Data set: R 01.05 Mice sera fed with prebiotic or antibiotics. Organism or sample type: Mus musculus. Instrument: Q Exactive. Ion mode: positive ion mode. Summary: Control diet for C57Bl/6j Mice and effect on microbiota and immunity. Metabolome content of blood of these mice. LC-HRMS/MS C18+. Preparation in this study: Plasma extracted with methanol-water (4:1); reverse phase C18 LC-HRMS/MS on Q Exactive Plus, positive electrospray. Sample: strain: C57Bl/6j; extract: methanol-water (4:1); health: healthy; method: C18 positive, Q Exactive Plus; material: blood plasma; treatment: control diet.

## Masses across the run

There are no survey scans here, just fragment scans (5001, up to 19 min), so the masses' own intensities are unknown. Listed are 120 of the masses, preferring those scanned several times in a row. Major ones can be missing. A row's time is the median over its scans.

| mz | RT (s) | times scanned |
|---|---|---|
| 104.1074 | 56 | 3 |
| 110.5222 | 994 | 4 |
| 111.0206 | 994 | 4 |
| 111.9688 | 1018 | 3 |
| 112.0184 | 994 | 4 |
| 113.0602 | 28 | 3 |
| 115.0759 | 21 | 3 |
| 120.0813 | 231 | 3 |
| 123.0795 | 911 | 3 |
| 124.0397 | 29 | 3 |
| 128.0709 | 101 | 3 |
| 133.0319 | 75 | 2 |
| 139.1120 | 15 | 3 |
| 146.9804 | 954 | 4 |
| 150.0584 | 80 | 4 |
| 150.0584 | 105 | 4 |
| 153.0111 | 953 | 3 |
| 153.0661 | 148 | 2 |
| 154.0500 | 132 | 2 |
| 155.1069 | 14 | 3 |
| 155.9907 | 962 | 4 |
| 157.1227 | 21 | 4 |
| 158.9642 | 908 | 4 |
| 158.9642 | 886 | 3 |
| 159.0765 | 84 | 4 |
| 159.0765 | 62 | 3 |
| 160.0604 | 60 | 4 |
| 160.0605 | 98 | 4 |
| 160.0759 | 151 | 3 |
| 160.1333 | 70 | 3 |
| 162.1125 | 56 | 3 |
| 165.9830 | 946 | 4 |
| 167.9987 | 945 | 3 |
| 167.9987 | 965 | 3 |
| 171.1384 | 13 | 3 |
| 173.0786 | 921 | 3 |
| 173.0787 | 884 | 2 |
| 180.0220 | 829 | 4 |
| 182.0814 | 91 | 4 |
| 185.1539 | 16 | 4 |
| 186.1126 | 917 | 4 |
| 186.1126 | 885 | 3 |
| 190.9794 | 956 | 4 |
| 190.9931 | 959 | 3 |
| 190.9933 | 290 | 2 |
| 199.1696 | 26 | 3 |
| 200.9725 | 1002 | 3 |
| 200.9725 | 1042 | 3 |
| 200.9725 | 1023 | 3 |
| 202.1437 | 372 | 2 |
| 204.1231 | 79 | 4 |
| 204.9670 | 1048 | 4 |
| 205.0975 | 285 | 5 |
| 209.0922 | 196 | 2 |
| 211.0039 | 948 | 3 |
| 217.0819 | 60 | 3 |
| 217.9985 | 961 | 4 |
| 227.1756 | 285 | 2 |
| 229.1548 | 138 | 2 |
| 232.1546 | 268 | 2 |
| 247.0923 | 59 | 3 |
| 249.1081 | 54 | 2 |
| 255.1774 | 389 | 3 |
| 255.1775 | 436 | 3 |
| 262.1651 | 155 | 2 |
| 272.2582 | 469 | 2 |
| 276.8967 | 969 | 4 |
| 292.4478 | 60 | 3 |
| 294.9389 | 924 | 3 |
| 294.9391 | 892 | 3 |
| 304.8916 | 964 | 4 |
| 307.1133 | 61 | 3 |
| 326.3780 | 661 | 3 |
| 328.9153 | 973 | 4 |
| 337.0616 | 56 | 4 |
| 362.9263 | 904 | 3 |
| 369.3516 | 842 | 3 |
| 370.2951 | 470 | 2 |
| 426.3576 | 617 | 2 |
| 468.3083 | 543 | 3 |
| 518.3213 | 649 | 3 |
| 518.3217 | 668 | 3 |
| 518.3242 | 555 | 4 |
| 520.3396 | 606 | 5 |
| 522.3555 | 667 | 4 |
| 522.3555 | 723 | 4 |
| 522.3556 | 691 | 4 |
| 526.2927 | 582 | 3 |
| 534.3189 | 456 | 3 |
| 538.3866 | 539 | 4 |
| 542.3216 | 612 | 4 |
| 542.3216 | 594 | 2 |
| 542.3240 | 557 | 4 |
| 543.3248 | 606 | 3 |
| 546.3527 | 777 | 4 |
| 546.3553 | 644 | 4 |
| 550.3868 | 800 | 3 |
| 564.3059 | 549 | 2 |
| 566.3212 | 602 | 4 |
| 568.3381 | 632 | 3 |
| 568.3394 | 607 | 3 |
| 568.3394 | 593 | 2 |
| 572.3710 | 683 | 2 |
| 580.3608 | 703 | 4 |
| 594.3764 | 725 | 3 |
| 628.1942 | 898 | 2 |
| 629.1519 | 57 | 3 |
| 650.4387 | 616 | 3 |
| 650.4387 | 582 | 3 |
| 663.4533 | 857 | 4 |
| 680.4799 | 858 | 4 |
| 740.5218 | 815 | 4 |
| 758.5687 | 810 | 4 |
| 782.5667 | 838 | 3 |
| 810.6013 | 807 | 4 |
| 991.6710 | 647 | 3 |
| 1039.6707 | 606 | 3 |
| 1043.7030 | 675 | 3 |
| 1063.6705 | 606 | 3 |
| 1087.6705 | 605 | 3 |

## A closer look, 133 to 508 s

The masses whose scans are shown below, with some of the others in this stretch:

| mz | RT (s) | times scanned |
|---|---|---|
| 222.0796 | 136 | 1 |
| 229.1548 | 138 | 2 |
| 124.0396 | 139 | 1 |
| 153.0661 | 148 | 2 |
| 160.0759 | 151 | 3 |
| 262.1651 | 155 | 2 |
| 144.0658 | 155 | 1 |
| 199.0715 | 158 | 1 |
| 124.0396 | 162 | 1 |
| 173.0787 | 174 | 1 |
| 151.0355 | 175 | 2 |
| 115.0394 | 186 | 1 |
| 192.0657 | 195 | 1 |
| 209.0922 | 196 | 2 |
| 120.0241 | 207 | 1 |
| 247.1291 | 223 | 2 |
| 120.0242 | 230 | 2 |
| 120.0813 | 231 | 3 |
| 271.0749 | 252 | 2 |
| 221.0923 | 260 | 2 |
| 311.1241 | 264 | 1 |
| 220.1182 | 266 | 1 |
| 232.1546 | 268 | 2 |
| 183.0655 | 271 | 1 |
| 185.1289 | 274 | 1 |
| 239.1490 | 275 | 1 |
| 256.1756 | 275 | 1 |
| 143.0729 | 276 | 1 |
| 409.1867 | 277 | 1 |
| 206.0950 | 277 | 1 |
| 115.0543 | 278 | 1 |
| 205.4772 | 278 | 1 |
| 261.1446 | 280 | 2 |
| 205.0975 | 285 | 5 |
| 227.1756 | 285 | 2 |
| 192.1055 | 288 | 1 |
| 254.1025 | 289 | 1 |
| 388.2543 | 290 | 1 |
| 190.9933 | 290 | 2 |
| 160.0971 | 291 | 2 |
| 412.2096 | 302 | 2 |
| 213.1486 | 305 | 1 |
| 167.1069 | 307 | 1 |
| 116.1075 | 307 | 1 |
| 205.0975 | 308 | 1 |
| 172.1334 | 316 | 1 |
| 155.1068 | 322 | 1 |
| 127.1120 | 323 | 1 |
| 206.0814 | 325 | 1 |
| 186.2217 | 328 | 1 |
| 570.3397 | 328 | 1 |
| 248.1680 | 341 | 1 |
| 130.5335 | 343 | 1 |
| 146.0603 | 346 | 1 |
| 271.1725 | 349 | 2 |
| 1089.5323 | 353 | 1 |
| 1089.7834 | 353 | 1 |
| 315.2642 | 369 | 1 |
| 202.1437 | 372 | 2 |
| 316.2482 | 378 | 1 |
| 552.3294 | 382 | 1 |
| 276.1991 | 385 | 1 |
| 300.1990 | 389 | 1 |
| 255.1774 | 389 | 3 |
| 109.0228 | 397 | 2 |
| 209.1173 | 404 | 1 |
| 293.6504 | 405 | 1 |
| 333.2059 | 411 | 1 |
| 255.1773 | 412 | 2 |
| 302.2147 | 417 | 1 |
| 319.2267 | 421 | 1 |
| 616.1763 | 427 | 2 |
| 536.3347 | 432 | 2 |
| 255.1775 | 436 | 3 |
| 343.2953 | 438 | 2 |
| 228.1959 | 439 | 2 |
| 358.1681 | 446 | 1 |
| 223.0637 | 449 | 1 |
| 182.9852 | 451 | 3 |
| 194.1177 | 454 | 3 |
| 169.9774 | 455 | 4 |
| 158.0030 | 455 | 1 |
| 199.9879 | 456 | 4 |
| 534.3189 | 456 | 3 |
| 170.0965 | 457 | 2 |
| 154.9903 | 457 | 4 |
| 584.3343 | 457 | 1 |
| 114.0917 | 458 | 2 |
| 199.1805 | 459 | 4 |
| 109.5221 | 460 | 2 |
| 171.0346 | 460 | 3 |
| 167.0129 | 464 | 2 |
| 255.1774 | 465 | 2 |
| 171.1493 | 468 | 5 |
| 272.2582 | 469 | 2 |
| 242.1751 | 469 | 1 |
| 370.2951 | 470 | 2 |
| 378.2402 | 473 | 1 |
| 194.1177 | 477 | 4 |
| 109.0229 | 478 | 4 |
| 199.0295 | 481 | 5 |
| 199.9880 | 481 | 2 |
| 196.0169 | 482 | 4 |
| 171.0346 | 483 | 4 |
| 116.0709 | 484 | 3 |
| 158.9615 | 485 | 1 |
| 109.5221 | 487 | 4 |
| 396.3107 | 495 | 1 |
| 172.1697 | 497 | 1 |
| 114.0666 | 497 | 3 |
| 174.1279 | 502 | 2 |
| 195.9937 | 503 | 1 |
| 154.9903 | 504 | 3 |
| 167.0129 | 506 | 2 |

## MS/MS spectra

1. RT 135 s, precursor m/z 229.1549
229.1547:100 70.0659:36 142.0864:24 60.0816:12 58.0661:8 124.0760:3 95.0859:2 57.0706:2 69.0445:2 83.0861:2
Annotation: Tentatively Tmap, CC(C(=O)N1CCCC1C(=O)[O-])[N+](C)(C)C or a related isomer (C11H21N2O3, [M]+). Likely class: Carboxylic acids and derivatives.
Possible structures for C11H20N2O3 [M]+ (probability): Tmap, CC(C(=O)N1CCCC1C(=O)[O-])[N+](C)(C)C 0.40; not listed 0.60
Peaks: 57.0706: C4H9+; 58.0661: C3H8N+; 60.0816: C3H10N+; 69.0445: C3H5N2+; 70.0659: C4H8N+; 83.0861: C6H11+; 95.0859: C7H11+; 124.0760: C7H10NO+; 142.0864: C7H12NO2+; 229.1547: precursor

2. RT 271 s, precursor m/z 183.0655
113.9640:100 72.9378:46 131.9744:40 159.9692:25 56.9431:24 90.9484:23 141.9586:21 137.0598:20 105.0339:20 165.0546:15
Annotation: C9H11O4+; most likely C9H10O4 as [M+H]+. No structure assigned. Some main peaks are unassigned, so the spectrum may be mixed.

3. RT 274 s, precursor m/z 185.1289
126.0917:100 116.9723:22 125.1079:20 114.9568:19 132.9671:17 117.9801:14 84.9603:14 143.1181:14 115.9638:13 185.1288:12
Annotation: [M+H]+ of C9H16N2O2; best candidate, uncertain: N-[3-(2-oxopyrrolidin-1-yl)propyl]acetamide, CC(=O)NCCCN1CCCC1=O.
Possible structures for C9H16N2O2 [M+H]+ (probability): N-[3-(2-oxopyrrolidin-1-yl)propyl]acetamide, CC(=O)NCCCN1CCCC1=O 0.57; not listed 0.43
Peaks: 125.1079: C7H13N2+; 126.0917: C7H12NO+; 143.1181: C7H15N2O+; 185.1288: precursor

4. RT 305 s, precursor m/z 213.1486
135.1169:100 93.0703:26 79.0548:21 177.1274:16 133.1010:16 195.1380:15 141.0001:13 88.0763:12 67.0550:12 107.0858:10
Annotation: [M+H]+ of C12H20O3; best candidate, uncertain: Dihydrojasmonic Acid, CCCCCC1C(=O)CCC1CC(=O)O.
Possible structures for C12H20O3 [M+H]+ (probability): Dihydrojasmonic Acid, CCCCCC1C(=O)CCC1CC(=O)O 0.56; CCC=CCC1CCC(O)C1CC(=O)O 0.03; not listed 0.41
Peaks: 67.0550: C5H7+; 79.0548: C6H7+; 93.0703: C7H9+; 107.0858: C8H11+; 133.1010: C10H13+; 135.1169: C10H15+; 177.1274: C12H17O+; 195.1380: C12H19O2+

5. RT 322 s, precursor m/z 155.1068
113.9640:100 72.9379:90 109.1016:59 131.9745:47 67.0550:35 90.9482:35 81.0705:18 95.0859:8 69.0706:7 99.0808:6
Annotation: C9H15O2+; most likely C9H14O2 as [M+H]+. No structure assigned. Some main peaks are unassigned, so the spectrum may be mixed.

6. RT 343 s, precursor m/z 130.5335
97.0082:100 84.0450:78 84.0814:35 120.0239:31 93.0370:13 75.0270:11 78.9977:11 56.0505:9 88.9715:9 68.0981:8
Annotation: Unknown.

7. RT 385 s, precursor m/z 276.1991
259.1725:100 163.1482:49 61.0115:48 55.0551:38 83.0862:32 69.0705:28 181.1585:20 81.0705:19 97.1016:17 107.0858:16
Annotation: Precursor loses NH3 to 259.1725.

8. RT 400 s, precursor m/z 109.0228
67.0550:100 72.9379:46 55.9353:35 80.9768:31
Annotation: Likely inorganic or metal-containing ion.

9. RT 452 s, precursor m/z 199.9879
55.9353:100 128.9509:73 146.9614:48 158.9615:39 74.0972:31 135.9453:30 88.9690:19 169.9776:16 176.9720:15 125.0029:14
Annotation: Likely inorganic or metal-containing ion.

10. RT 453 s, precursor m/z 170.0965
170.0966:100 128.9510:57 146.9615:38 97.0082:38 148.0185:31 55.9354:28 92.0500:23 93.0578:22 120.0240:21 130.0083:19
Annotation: Tentative composition C12H12N+. Some main peaks are unassigned, so the spectrum may be mixed.

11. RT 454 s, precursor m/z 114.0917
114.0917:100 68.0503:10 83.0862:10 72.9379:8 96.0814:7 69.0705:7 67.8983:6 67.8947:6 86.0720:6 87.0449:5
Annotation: Likely Caprolactam, OC1=NCCCCC1 (C6H11NO, [M+H]+).

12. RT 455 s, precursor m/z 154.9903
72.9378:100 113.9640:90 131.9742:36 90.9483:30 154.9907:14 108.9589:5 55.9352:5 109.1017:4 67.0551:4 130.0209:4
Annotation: Likely inorganic or metal-containing ion.

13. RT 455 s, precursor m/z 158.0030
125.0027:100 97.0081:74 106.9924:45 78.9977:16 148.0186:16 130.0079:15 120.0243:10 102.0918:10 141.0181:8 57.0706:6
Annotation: Precursor loses CO to 130.0079.

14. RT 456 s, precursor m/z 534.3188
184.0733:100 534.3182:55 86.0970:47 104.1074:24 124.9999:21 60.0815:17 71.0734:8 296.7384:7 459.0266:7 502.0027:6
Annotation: Probably PC 18:2, C26H48NO8P, as [M+H]+.
Peaks: 60.0815: C3H10N+; 86.0970: C5H12N+; 104.1074: C5H14NO+; 124.9999: C2H6O4P+; 184.0733: C5H15NO4P+; 534.3182: precursor

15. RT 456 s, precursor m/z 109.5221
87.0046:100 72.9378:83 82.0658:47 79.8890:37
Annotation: Likely inorganic or metal-containing ion. This scan alone may not settle the call.

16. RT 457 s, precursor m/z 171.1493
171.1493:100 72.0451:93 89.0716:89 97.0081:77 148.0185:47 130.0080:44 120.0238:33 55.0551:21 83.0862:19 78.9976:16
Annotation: C9H19N2O+; most likely C9H18N2O as [M+H]+. No structure assigned.
Possible structures for C9H18N2O [M+H]+ (probability): 3-Cyclohexyl-1,1-dimethylurea, CN(C)C(=O)NC1CCCCC1 0.43; not listed 0.57
Peaks: 55.0551: C4H7+; 72.0451: C3H6NO+; 83.0862: C6H11+; 89.0716: C3H9N2O+; 171.1493: precursor

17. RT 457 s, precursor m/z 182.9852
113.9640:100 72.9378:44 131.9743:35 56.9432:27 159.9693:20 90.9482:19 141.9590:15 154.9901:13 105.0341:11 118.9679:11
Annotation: Likely inorganic or metal-containing ion.

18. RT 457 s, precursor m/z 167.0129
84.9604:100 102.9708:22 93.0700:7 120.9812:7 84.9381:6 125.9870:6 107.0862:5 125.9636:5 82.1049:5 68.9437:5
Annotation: Likely inorganic or metal-containing ion.

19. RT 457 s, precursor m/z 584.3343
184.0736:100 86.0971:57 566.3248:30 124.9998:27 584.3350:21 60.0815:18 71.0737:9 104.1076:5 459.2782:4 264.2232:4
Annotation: A weak lead: LPC 22:6;O, C30H50NO8P, [M+H]+.
Peaks: 60.0815: C3H10N+; 86.0971: C5H12N+; 104.1076: C5H14NO+; 124.9998: C2H6O4P+; 184.0736: C5H15NO4P+; 566.3248: C30H49NO7P+; 584.3350: precursor

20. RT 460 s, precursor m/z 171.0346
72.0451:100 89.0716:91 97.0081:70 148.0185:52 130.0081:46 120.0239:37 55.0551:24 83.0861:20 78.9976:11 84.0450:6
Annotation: Unknown.

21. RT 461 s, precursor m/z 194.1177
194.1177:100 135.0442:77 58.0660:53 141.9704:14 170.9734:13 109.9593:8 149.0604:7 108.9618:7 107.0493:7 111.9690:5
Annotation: [M]+ of C11H16NO2; best candidate, uncertain: (4-carboxyphenyl)methyl-trimethylazanium, C[N+](C)(C)Cc1ccc(C(=O)O)cc1.
Possible structures for C11H16NO2 [M]+ (probability): (4-carboxyphenyl)methyl-trimethylazanium, C[N+](C)(C)Cc1ccc(C(=O)O)cc1 0.55; (3-carboxyphenyl)methyl-trimethylazanium, C[N+](C)(C)Cc1cccc(C(=O)O)c1 0.06; not listed 0.39
Peaks: 58.0660: C3H8N+; 107.0493: C7H7O+; 135.0442: C8H7O2+; 149.0604: C9H9O2+; 194.1177: precursor

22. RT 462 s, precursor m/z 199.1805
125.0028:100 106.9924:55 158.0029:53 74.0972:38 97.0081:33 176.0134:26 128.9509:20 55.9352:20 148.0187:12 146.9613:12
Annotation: Tentative composition C11H23N2O+. This scan alone may not settle the call. Some main peaks are unassigned, so the spectrum may be mixed.

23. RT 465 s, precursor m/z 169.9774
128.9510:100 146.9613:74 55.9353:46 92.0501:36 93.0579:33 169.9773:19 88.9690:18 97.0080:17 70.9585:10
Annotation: Likely inorganic or metal-containing ion.

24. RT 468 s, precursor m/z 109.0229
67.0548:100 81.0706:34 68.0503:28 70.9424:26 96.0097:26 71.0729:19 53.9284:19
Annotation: Not annotated.

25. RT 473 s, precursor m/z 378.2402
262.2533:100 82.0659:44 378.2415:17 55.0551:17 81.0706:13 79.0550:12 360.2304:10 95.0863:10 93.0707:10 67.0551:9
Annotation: Composition C18H37NO5P+; not identified further. Likely class: Organic phosphoric acids and derivatives.
Peaks: 55.0551: C4H7+; 67.0551: C5H7+; 79.0550: C6H7+; 81.0706: C6H9+; 82.0659: C5H8N+; 93.0707: C7H9+; 95.0863: C7H11+; 360.2304: C18H35NO4P+; 378.2415: precursor

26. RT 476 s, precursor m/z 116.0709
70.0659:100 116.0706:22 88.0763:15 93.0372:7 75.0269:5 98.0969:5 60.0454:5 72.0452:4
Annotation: [M+H]+ of C5H9NO2; best candidate, uncertain: Proline, O=C(O)C1CCCN1.
Possible structures for C5H9NO2 [M+H]+ (probability): Proline, O=C(O)C1CCCN1 0.63; not listed 0.37
Peaks: 60.0454: C2H6NO+; 70.0659: C4H8N+; 88.0763: C4H10NO+; 116.0706: precursor

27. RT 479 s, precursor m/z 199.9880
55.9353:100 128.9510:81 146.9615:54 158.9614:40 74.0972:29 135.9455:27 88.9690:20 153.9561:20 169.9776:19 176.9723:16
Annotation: Likely inorganic or metal-containing ion.

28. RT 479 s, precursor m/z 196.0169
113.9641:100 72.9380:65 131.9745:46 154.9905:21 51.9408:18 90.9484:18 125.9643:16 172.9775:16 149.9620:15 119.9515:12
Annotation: Likely inorganic or metal-containing ion.

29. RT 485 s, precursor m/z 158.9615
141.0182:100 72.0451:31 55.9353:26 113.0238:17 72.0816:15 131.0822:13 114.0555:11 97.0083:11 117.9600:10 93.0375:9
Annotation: Unknown.

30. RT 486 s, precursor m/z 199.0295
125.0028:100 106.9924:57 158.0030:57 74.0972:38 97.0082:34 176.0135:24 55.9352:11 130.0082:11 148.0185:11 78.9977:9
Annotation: No confident match or formula.

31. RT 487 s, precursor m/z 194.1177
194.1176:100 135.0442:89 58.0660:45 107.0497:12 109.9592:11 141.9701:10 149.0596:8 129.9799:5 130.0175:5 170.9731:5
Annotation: [M]+ of C11H16NO2; best candidate, uncertain: (4-carboxyphenyl)methyl-trimethylazanium, C[N+](C)(C)Cc1ccc(C(=O)O)cc1.
Possible structures for C11H16NO2 [M]+ (probability): (4-carboxyphenyl)methyl-trimethylazanium, C[N+](C)(C)Cc1ccc(C(=O)O)cc1 0.55; (3-carboxyphenyl)methyl-trimethylazanium, C[N+](C)(C)Cc1cccc(C(=O)O)c1 0.06; not listed 0.39
Peaks: 58.0660: C3H8N+; 107.0497: C7H7O+; 135.0442: C8H7O2+; 149.0596: C9H9O2+; 194.1176: precursor

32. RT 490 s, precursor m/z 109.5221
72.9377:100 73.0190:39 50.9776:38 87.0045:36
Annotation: Likely inorganic or metal-containing ion. This scan alone may not settle the call.

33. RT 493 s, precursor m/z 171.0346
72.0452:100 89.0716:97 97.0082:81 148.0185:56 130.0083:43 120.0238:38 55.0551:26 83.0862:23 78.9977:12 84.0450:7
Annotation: No confident match or formula.

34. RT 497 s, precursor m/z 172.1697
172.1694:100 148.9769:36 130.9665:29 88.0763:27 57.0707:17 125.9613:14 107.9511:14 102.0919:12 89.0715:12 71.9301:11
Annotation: C10H22NO+; most likely C10H21NO as [M+H]+. No structure assigned.

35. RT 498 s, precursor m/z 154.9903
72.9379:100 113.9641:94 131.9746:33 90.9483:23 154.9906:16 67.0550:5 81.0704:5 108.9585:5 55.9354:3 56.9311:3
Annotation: Likely inorganic or metal-containing ion.

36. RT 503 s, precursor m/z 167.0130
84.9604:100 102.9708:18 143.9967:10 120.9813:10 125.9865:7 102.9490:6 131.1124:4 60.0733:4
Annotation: Likely inorganic or metal-containing ion.

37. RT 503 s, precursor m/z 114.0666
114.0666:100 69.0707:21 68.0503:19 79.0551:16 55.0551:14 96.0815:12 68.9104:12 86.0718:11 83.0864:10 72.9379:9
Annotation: Composition C4H8N3O+; not identified further.

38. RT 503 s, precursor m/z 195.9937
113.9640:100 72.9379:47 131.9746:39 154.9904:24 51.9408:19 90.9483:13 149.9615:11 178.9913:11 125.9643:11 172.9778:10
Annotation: Likely inorganic or metal-containing ion.

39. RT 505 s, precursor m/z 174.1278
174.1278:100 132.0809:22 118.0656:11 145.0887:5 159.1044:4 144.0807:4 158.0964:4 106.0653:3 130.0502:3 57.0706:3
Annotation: Likely 2,2,4-Trimethyl-1,2-dihydroquinoline, CC1=CC(C)(C)Nc2ccccc21 (C12H15N, [M+H]+). Likely class: Quinolines and derivatives.
Possible structures for C12H15N [M+H]+ (probability): 2,2,4-Trimethyl-1,2-dihydroquinoline, CC1=CC(C)(C)Nc2ccccc21 0.85; not listed 0.15
Peaks: 57.0706: C4H9+; 106.0653: C7H8N+; 118.0656: C8H8N+; 132.0809: C9H10N+; 144.0807: C10H10N+; 145.0887: C10H11N+•; 158.0964: C11H12N+; 159.1044: C11H13N+•; 174.1278: precursor

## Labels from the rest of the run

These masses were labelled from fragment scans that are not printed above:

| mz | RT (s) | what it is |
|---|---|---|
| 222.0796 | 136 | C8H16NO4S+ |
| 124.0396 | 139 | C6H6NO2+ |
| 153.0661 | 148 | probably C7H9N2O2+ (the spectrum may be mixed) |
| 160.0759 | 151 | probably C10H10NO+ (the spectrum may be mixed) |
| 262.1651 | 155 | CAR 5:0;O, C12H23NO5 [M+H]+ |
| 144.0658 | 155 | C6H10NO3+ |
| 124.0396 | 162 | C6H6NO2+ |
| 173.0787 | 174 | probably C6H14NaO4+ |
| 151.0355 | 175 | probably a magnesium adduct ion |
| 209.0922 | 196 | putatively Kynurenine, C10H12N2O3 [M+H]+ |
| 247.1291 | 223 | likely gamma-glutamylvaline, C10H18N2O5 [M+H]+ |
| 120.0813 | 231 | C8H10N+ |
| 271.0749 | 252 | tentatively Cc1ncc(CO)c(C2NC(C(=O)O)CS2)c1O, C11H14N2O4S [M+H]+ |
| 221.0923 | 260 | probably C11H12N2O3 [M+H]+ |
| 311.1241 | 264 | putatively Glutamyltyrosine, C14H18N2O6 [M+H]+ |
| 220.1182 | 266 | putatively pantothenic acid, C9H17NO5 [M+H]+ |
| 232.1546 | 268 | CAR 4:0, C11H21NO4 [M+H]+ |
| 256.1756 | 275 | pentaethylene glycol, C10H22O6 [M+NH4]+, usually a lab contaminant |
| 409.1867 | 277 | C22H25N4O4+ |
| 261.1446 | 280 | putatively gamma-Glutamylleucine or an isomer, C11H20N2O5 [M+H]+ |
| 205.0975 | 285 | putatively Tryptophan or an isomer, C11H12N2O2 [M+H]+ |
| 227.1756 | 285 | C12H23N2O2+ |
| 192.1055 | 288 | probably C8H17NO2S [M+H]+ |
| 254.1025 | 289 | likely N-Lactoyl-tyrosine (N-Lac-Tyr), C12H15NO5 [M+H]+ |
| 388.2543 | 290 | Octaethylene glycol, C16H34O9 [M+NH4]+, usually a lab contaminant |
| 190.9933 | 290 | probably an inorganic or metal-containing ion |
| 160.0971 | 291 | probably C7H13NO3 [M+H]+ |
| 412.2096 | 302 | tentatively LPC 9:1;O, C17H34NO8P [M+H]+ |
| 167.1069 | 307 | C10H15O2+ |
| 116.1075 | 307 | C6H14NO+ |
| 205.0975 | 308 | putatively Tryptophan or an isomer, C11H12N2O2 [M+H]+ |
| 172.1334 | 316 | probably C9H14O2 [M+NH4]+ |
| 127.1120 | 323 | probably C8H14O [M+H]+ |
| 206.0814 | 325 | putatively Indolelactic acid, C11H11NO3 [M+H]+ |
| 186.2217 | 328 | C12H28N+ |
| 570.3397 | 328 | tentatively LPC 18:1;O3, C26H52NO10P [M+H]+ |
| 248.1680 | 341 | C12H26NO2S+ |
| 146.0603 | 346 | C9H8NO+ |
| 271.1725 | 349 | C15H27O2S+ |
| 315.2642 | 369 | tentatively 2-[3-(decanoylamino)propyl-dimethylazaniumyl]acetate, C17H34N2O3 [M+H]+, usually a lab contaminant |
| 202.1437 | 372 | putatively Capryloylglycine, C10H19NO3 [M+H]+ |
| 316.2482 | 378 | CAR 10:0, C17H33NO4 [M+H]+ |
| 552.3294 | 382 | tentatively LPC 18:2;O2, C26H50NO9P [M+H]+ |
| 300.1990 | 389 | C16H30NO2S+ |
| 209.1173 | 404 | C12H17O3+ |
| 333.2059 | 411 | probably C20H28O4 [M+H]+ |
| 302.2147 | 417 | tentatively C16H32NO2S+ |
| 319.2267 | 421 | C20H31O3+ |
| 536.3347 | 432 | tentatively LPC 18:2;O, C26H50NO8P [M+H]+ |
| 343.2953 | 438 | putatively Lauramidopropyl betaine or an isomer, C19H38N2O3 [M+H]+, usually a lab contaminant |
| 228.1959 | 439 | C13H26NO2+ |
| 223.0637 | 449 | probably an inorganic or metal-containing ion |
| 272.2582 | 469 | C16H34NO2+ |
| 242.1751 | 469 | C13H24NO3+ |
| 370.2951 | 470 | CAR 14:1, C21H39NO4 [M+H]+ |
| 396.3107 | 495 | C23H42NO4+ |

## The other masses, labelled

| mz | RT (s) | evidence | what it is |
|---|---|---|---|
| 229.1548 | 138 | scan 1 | tentatively Tmap or an isomer, C11H21N2O3 [M]+ |
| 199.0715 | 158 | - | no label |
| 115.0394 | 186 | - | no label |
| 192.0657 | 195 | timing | probably [M+H-NH3]+ of the molecule that gives 209.0922 (putatively Kynurenine) |
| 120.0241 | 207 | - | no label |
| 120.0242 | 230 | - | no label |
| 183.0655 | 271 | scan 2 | probably C9H10O4 [M+H]+ (the spectrum may be mixed) |
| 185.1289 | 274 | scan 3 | tentatively N-[3-(2-oxopyrrolidin-1-yl)propyl]acetamide, C9H16N2O2 [M+H]+ |
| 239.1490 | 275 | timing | probably [M+H]+ of the molecule that gives 256.1756 (pentaethylene glycol), usually a lab contaminant |
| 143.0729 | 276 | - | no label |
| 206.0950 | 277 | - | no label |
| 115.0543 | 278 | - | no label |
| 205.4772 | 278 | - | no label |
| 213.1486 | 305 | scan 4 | tentatively Dihydrojasmonic Acid, C12H20O3 [M+H]+ |
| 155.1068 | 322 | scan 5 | probably C9H14O2 [M+H]+ (the spectrum may be mixed) |
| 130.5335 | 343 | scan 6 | no label |
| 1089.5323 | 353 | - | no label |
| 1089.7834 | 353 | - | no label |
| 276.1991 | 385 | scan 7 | no label |
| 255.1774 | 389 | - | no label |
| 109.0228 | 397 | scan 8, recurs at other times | probably an inorganic or metal-containing ion (perhaps background, or a peak's tail) |
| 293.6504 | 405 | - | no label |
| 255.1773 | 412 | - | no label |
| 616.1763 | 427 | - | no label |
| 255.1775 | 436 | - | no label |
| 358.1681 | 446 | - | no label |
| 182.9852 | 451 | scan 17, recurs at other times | probably an inorganic or metal-containing ion (perhaps background, or a peak's tail) |
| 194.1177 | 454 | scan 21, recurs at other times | tentatively (4-carboxyphenyl)methyl-trimethylazanium, C11H16NO2 [M]+, usually a lab contaminant (perhaps background, or a peak's tail) |
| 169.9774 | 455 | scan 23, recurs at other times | probably an inorganic or metal-containing ion (perhaps background, or a peak's tail) |
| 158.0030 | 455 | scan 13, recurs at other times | no label (perhaps background, or a peak's tail) |
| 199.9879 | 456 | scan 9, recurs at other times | probably an inorganic or metal-containing ion (perhaps background, or a peak's tail) |
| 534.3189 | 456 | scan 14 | likely PC 18:2, C26H48NO8P [M+H]+ |
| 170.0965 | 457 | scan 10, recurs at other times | tentatively C12H12N+ (the spectrum may be mixed) (perhaps background, or a peak's tail) |
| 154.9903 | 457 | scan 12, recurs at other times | probably an inorganic or metal-containing ion (perhaps background, or a peak's tail) |
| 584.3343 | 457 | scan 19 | tentatively LPC 22:6;O, C30H50NO8P [M+H]+ |
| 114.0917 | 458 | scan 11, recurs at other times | likely Caprolactam, C6H11NO [M+H]+, usually a lab contaminant (perhaps background, or a peak's tail) |
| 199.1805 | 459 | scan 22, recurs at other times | tentatively C11H23N2O+ (the spectrum may be mixed) (perhaps background, or a peak's tail) |
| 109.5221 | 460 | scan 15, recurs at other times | probably an inorganic or metal-containing ion (perhaps background, or a peak's tail) |
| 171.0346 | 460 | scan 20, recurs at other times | no label (perhaps background, or a peak's tail) |
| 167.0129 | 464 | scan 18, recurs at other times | probably an inorganic or metal-containing ion (perhaps background, or a peak's tail) |
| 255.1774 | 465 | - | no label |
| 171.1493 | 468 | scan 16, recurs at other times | probably C9H18N2O [M+H]+ (perhaps background, or a peak's tail) |
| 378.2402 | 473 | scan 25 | C18H37NO5P+ |
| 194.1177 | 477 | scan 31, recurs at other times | tentatively (4-carboxyphenyl)methyl-trimethylazanium, C11H16NO2 [M]+, usually a lab contaminant (perhaps background, or a peak's tail) |
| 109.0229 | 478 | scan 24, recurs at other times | no label (perhaps background, or a peak's tail) |
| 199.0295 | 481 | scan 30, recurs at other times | no label (perhaps background, or a peak's tail) |
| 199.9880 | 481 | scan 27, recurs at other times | probably an inorganic or metal-containing ion (perhaps background, or a peak's tail) |
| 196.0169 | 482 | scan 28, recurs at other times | probably an inorganic or metal-containing ion (perhaps background, or a peak's tail) |
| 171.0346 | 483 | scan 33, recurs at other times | no label (perhaps background, or a peak's tail) |
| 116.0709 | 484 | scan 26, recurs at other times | tentatively Proline, C5H9NO2 [M+H]+ (perhaps background, or a peak's tail) |
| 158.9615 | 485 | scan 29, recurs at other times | no label (perhaps background, or a peak's tail) |
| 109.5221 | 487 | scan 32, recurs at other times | probably an inorganic or metal-containing ion (perhaps background, or a peak's tail) |
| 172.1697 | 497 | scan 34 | probably C10H21NO [M+H]+ |
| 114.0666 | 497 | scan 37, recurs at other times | probably C4H8N3O+ (perhaps background, or a peak's tail) |
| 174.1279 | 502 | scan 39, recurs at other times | likely 2,2,4-Trimethyl-1,2-dihydroquinoline, C12H15N [M+H]+, usually a lab contaminant (perhaps background, or a peak's tail) |
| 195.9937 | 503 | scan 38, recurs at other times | probably an inorganic or metal-containing ion (perhaps background, or a peak's tail) |
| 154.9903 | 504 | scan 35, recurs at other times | probably an inorganic or metal-containing ion (perhaps background, or a peak's tail) |
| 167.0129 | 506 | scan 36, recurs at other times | probably an inorganic or metal-containing ion (perhaps background, or a peak's tail) |

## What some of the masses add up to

- At 196 s, 2 masses probably come from one molecule, putatively Kynurenine (C10H12N2O3): 209.0922 [M+H]+ and 192.0657 [M+H-NH3]+.
- At 275 s, 2 masses probably come from one molecule, pentaethylene glycol (C10H22O6), usually a lab contaminant: 256.1756 [M+NH4]+ and 239.1490 [M+H]+.